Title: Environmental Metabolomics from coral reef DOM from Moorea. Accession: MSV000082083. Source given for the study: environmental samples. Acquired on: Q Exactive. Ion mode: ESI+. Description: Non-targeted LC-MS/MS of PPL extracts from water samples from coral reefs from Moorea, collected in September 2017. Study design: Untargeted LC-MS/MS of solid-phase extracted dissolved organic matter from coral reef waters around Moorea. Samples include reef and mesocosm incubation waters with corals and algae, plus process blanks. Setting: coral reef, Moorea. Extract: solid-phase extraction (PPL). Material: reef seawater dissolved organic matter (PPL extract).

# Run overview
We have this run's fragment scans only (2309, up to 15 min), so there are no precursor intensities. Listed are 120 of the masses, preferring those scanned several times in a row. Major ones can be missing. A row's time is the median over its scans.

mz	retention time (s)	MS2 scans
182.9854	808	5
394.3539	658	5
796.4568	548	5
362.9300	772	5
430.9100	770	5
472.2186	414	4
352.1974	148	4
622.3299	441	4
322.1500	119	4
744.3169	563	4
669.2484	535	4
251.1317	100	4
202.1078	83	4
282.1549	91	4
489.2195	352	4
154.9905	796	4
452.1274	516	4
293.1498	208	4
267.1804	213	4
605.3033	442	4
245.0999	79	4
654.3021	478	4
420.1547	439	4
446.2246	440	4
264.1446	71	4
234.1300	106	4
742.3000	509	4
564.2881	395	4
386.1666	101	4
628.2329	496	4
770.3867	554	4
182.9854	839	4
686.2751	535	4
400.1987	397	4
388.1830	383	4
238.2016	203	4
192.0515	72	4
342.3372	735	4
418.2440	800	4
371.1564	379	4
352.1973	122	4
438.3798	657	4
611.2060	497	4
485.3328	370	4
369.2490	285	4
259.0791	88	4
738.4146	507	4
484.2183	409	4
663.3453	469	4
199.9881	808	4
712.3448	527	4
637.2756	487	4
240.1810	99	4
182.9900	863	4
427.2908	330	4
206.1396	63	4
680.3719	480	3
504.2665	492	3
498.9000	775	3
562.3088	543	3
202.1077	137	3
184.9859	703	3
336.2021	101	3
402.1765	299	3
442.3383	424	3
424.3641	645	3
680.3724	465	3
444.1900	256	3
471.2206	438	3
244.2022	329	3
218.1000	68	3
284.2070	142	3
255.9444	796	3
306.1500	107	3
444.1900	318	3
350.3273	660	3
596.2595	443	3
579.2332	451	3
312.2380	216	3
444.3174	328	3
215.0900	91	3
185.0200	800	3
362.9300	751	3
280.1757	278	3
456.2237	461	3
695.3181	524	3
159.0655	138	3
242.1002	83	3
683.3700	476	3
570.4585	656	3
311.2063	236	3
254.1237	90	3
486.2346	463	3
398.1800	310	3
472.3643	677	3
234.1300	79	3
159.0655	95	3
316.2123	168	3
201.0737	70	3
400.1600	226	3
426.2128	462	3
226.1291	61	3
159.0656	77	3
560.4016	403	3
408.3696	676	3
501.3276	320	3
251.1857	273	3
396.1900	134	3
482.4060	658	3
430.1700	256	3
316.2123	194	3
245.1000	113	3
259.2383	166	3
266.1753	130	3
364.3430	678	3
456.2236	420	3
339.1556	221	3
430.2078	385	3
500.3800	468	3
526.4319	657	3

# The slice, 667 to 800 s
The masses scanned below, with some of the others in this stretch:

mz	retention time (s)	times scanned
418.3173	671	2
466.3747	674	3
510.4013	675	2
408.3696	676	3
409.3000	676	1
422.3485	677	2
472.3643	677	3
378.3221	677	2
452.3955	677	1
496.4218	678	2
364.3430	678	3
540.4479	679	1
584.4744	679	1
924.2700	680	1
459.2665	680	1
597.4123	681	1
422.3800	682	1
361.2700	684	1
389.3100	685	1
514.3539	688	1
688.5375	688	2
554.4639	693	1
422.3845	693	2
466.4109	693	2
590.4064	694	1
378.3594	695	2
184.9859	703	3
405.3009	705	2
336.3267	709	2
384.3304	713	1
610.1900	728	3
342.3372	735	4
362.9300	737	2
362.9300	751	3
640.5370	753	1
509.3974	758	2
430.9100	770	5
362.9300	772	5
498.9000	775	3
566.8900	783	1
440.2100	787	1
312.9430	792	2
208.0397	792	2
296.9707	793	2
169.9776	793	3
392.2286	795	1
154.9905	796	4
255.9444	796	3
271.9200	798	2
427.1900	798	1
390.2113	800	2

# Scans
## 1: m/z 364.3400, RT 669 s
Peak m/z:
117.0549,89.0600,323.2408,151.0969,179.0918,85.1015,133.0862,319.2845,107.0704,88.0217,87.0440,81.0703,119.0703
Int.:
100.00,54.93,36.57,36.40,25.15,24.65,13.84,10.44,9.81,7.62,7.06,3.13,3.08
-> Small ions: 151.0969 C6H15O4+, 133.0862 C6H13O3+, 117.0549 C5H9O3+, 89.0600 C4H9O2+, 85.1015 C6H13+. No confident formula. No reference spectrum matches.

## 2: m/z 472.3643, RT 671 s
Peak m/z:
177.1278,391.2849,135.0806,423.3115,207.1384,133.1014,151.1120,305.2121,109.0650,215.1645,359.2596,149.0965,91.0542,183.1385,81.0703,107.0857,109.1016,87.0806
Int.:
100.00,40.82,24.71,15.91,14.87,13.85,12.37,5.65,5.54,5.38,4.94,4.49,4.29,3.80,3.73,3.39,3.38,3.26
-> Peaks explained: 391.2849 C24H39O4+, 177.1278 C12H17O+. Tentative composition C26H50NO6+.

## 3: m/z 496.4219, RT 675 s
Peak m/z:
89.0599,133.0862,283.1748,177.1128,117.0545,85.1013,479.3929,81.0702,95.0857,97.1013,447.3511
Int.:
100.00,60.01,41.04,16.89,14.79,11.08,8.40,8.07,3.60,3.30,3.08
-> Peaks explained: 283.1748 C12H27O7+, 117.0545 C5H9O3+, 85.1013 C6H13+. Likely formula C26H54O7 ([M+NH4]+, ion C26H58NO7+).

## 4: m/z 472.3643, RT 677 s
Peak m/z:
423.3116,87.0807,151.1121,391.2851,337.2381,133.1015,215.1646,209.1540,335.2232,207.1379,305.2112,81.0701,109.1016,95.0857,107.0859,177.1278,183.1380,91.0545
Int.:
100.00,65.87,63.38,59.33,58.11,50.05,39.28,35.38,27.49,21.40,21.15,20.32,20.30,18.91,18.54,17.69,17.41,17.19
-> Fragment formulas: 423.3116 C25H43O5+, 391.2851 C24H39O4+, 215.1646 C12H23O3+, 151.1121 C10H15O+, 133.1015 C10H13+, 87.0807 C5H11O+. Tentative composition C26H50NO6+.

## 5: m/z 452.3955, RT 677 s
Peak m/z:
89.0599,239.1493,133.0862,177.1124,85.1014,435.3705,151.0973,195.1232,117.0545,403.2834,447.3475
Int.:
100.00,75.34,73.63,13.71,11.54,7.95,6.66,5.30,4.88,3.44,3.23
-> Assigned ions: 435.3705 C24H51O6+, 239.1493 C10H23O6+, 151.0973 C6H15O4+, 85.1014 C6H13+. Likely CCCCCCCCCCCCCCOCCOCCOCCOCCOCCO or a close isomer (C24H50O6, [M+NH4]+). Likely class: Organooxygen compounds.

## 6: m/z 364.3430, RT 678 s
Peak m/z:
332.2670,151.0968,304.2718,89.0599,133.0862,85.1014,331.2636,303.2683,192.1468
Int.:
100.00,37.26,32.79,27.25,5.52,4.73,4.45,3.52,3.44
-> Peaks explained: 151.0968 C6H15O4+, 85.1014 C6H13+. Likely formula C20H42O4 ([M+NH4]+, ion C20H46NO4+). Some main peaks are unassigned, so the spectrum may be mixed.

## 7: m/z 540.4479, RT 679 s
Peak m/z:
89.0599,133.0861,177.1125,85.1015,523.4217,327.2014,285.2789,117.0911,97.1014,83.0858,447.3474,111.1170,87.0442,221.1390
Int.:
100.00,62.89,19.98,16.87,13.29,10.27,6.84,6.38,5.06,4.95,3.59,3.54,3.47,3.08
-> Precursor loses NH3 to 523.4217. Fragments: 523.4217 C28H59O8+, 327.2014 C14H31O8+, 285.2789 C18H37O2+, 85.1015 C6H13+. [M+NH4]+ of C28H58O8; a weak lead is CCCCCCCCCCCCCCOCCOCCOCCOCCOCCOCCOCCO or something close to it. Likely class: Organooxygen compounds.

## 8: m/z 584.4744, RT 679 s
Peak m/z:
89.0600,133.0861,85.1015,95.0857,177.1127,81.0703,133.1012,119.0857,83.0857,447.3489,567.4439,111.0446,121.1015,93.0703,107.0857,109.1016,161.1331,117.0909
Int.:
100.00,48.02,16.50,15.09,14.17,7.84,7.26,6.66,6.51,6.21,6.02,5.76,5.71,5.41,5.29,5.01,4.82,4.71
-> Likely formula C30H62O9 ([M+NH4]+, ion C30H66NO9+). Likely class: Organooxygen compounds. A better scan would help confirm this.
Possible structures for C30H62O9 [M+NH4]+ (probability):
- CCCCCCCCCCCCCCOCCOCCOCCOCCOCCOCCOCCOCCO: 44%
- other: 56%

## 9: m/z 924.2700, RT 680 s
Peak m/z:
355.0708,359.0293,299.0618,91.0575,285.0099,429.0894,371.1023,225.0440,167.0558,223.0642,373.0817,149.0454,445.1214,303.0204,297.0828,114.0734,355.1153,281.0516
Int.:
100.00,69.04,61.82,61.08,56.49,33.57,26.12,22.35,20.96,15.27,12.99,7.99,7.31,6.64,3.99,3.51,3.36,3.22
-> Reads as siloxane background ion.

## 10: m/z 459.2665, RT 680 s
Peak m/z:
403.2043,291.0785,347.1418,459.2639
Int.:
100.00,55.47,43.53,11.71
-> Precursor loses C4H8 to 403.2043. Assigned ions: 403.2043 C23H32O4P+, 347.1418 C19H24O4P+, 291.0785 C15H16O4P+. Tentative composition C27H40O4P+.

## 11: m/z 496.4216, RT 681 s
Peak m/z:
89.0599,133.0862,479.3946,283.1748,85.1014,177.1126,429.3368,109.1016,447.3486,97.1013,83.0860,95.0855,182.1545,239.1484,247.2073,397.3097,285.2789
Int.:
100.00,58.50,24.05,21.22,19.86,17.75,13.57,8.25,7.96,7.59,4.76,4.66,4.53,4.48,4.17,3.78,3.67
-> Precursor loses NH3 to 479.3946. Assigned ions: 479.3946 C26H55O7+, 283.1748 C12H27O7+. [M+NH4]+ of C26H54O7; a weak lead is 3,6,9,12,15,18-Hexaoxadotriacontan-1-ol, CCCCCCCCCCCCCCOCCOCCOCCOCCOCCOCCO or something close to it. Likely class: Organooxygen compounds.

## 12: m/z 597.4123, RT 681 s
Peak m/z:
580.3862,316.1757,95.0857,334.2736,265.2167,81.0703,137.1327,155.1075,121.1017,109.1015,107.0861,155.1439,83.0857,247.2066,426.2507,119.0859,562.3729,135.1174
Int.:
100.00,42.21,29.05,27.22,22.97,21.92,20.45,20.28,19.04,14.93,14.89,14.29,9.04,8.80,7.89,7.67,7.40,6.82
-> Precursor loses NH3 to 580.3862. Peaks explained: 580.3862 C32H54NO8+, 334.2736 C21H36NO2+, 316.1757 C15H26NO6+, 95.0857 C7H11+. Likely formula C32H53NO8 ([M+NH4]+, ion C32H57N2O8+).

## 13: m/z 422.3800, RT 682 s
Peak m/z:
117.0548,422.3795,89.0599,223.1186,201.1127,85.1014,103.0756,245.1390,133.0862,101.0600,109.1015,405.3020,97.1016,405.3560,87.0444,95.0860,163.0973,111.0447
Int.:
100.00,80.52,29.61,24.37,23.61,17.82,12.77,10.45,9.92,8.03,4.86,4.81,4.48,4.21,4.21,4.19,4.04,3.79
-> Small ions: 133.0862 C6H13O3+, 117.0548 C5H9O3+, 103.0756 C5H11O2+, 89.0599 C4H9O2+, 85.1014 C6H13+. No confident formula. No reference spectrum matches.

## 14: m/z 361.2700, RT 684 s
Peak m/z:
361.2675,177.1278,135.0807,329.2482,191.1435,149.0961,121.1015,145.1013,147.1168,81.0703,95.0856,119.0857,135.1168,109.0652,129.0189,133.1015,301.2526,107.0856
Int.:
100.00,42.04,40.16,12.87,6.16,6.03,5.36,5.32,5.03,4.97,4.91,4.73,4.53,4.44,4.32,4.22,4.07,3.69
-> Small ions: 149.0961 C10H13O+, 147.1168 C11H15+, 145.1013 C11H13+, 135.0807 C9H11O+, 121.1015 C9H13+. No confident formula. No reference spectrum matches.

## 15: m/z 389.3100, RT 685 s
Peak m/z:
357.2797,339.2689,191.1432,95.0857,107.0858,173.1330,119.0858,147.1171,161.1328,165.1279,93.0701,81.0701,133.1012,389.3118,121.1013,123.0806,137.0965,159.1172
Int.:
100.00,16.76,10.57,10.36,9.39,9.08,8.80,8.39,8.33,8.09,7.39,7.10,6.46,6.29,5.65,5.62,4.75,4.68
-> Small ions: 173.1330 C13H17+, 147.1171 C11H15+, 119.0858 C9H11+, 107.0858 C8H11+, 95.0857 C7H11+. No confident formula. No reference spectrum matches.

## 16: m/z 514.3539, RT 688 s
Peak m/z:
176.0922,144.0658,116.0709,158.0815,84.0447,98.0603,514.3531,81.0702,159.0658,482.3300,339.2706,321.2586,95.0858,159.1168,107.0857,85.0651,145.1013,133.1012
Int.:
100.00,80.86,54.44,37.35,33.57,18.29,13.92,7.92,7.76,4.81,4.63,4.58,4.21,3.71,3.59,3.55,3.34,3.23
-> Tentative composition C31H48NO5+.

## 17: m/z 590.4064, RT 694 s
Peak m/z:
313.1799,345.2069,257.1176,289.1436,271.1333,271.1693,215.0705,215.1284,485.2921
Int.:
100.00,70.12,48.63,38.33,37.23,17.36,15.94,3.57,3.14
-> Tentative composition C34H56NO7+. This ion alone may not settle the call.

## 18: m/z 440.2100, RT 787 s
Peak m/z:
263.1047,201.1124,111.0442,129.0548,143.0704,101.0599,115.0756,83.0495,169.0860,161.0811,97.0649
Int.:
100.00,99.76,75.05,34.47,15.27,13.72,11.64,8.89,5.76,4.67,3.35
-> Small ions: 143.0704 C7H11O3+, 129.0548 C6H9O3+, 115.0756 C6H11O2+, 111.0442 C6H7O2+, 101.0599 C5H9O2+. No confident formula. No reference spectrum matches.

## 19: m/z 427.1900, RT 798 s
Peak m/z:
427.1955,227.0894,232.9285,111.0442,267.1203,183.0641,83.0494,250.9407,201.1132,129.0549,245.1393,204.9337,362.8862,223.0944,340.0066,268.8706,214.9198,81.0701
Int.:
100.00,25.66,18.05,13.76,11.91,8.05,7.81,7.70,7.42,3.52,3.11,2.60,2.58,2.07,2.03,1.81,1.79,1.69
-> Small ions: 129.0549 C6H9O3+, 111.0442 C6H7O2+, 83.0494 C5H7O+, 81.0701 C6H9+. No confident formula. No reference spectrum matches.

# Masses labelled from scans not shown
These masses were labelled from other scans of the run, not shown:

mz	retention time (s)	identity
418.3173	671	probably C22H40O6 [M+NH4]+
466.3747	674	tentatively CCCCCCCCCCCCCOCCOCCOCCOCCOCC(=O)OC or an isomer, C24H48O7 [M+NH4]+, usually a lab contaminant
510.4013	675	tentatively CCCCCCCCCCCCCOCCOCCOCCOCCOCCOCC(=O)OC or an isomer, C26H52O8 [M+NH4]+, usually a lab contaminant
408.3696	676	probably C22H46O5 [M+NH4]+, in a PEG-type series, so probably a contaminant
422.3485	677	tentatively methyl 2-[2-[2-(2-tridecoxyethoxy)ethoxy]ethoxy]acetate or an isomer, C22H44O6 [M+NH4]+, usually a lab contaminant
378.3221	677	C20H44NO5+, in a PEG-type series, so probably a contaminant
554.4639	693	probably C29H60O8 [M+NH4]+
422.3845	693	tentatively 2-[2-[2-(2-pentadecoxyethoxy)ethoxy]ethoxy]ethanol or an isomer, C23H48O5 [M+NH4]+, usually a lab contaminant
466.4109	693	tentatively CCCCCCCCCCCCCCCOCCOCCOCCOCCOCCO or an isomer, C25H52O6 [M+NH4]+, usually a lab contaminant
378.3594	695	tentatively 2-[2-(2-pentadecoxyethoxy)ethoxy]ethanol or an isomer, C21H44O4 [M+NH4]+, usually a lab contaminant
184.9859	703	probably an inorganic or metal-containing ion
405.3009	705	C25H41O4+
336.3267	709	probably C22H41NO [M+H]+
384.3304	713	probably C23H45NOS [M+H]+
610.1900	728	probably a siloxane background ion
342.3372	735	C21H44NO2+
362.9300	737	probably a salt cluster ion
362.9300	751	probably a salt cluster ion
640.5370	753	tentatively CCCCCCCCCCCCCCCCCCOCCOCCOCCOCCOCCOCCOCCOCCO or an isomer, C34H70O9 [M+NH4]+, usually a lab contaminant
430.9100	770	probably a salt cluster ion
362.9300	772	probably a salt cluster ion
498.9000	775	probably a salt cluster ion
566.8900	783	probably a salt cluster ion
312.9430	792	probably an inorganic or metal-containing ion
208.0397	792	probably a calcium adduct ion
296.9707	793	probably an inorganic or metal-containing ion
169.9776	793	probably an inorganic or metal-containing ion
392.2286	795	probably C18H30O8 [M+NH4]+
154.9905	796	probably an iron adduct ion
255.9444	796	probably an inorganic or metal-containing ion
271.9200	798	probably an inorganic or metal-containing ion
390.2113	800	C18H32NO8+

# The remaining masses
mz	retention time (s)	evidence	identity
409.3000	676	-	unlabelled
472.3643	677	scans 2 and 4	tentatively C26H50NO6+
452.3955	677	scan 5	likely CCCCCCCCCCCCCCOCCOCCOCCOCCOCCO or an isomer, C24H50O6 [M+NH4]+, usually a lab contaminant
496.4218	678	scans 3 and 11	tentatively 3,6,9,12,15,18-Hexaoxadotriacontan-1-ol or an isomer, C26H54O7 [M+NH4]+, usually a lab contaminant
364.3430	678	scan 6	probably C20H42O4 [M+NH4]+ (the spectrum may be mixed), in a PEG-type series, so probably a contaminant
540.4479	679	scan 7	tentatively CCCCCCCCCCCCCCOCCOCCOCCOCCOCCOCCOCCO or an isomer, C28H58O8 [M+NH4]+, usually a lab contaminant
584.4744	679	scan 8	probably C30H62O9 [M+NH4]+, in a PEG-type series, so probably a contaminant
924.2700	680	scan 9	probably a siloxane background ion
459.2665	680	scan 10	tentatively C27H40O4P+
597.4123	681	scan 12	probably C32H53NO8 [M+NH4]+
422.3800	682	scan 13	unlabelled
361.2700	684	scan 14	unlabelled
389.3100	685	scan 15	unlabelled
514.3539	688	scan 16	tentatively C31H48NO5+
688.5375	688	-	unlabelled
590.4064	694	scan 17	tentatively C34H56NO7+
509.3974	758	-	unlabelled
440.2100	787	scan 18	unlabelled
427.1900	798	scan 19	unlabelled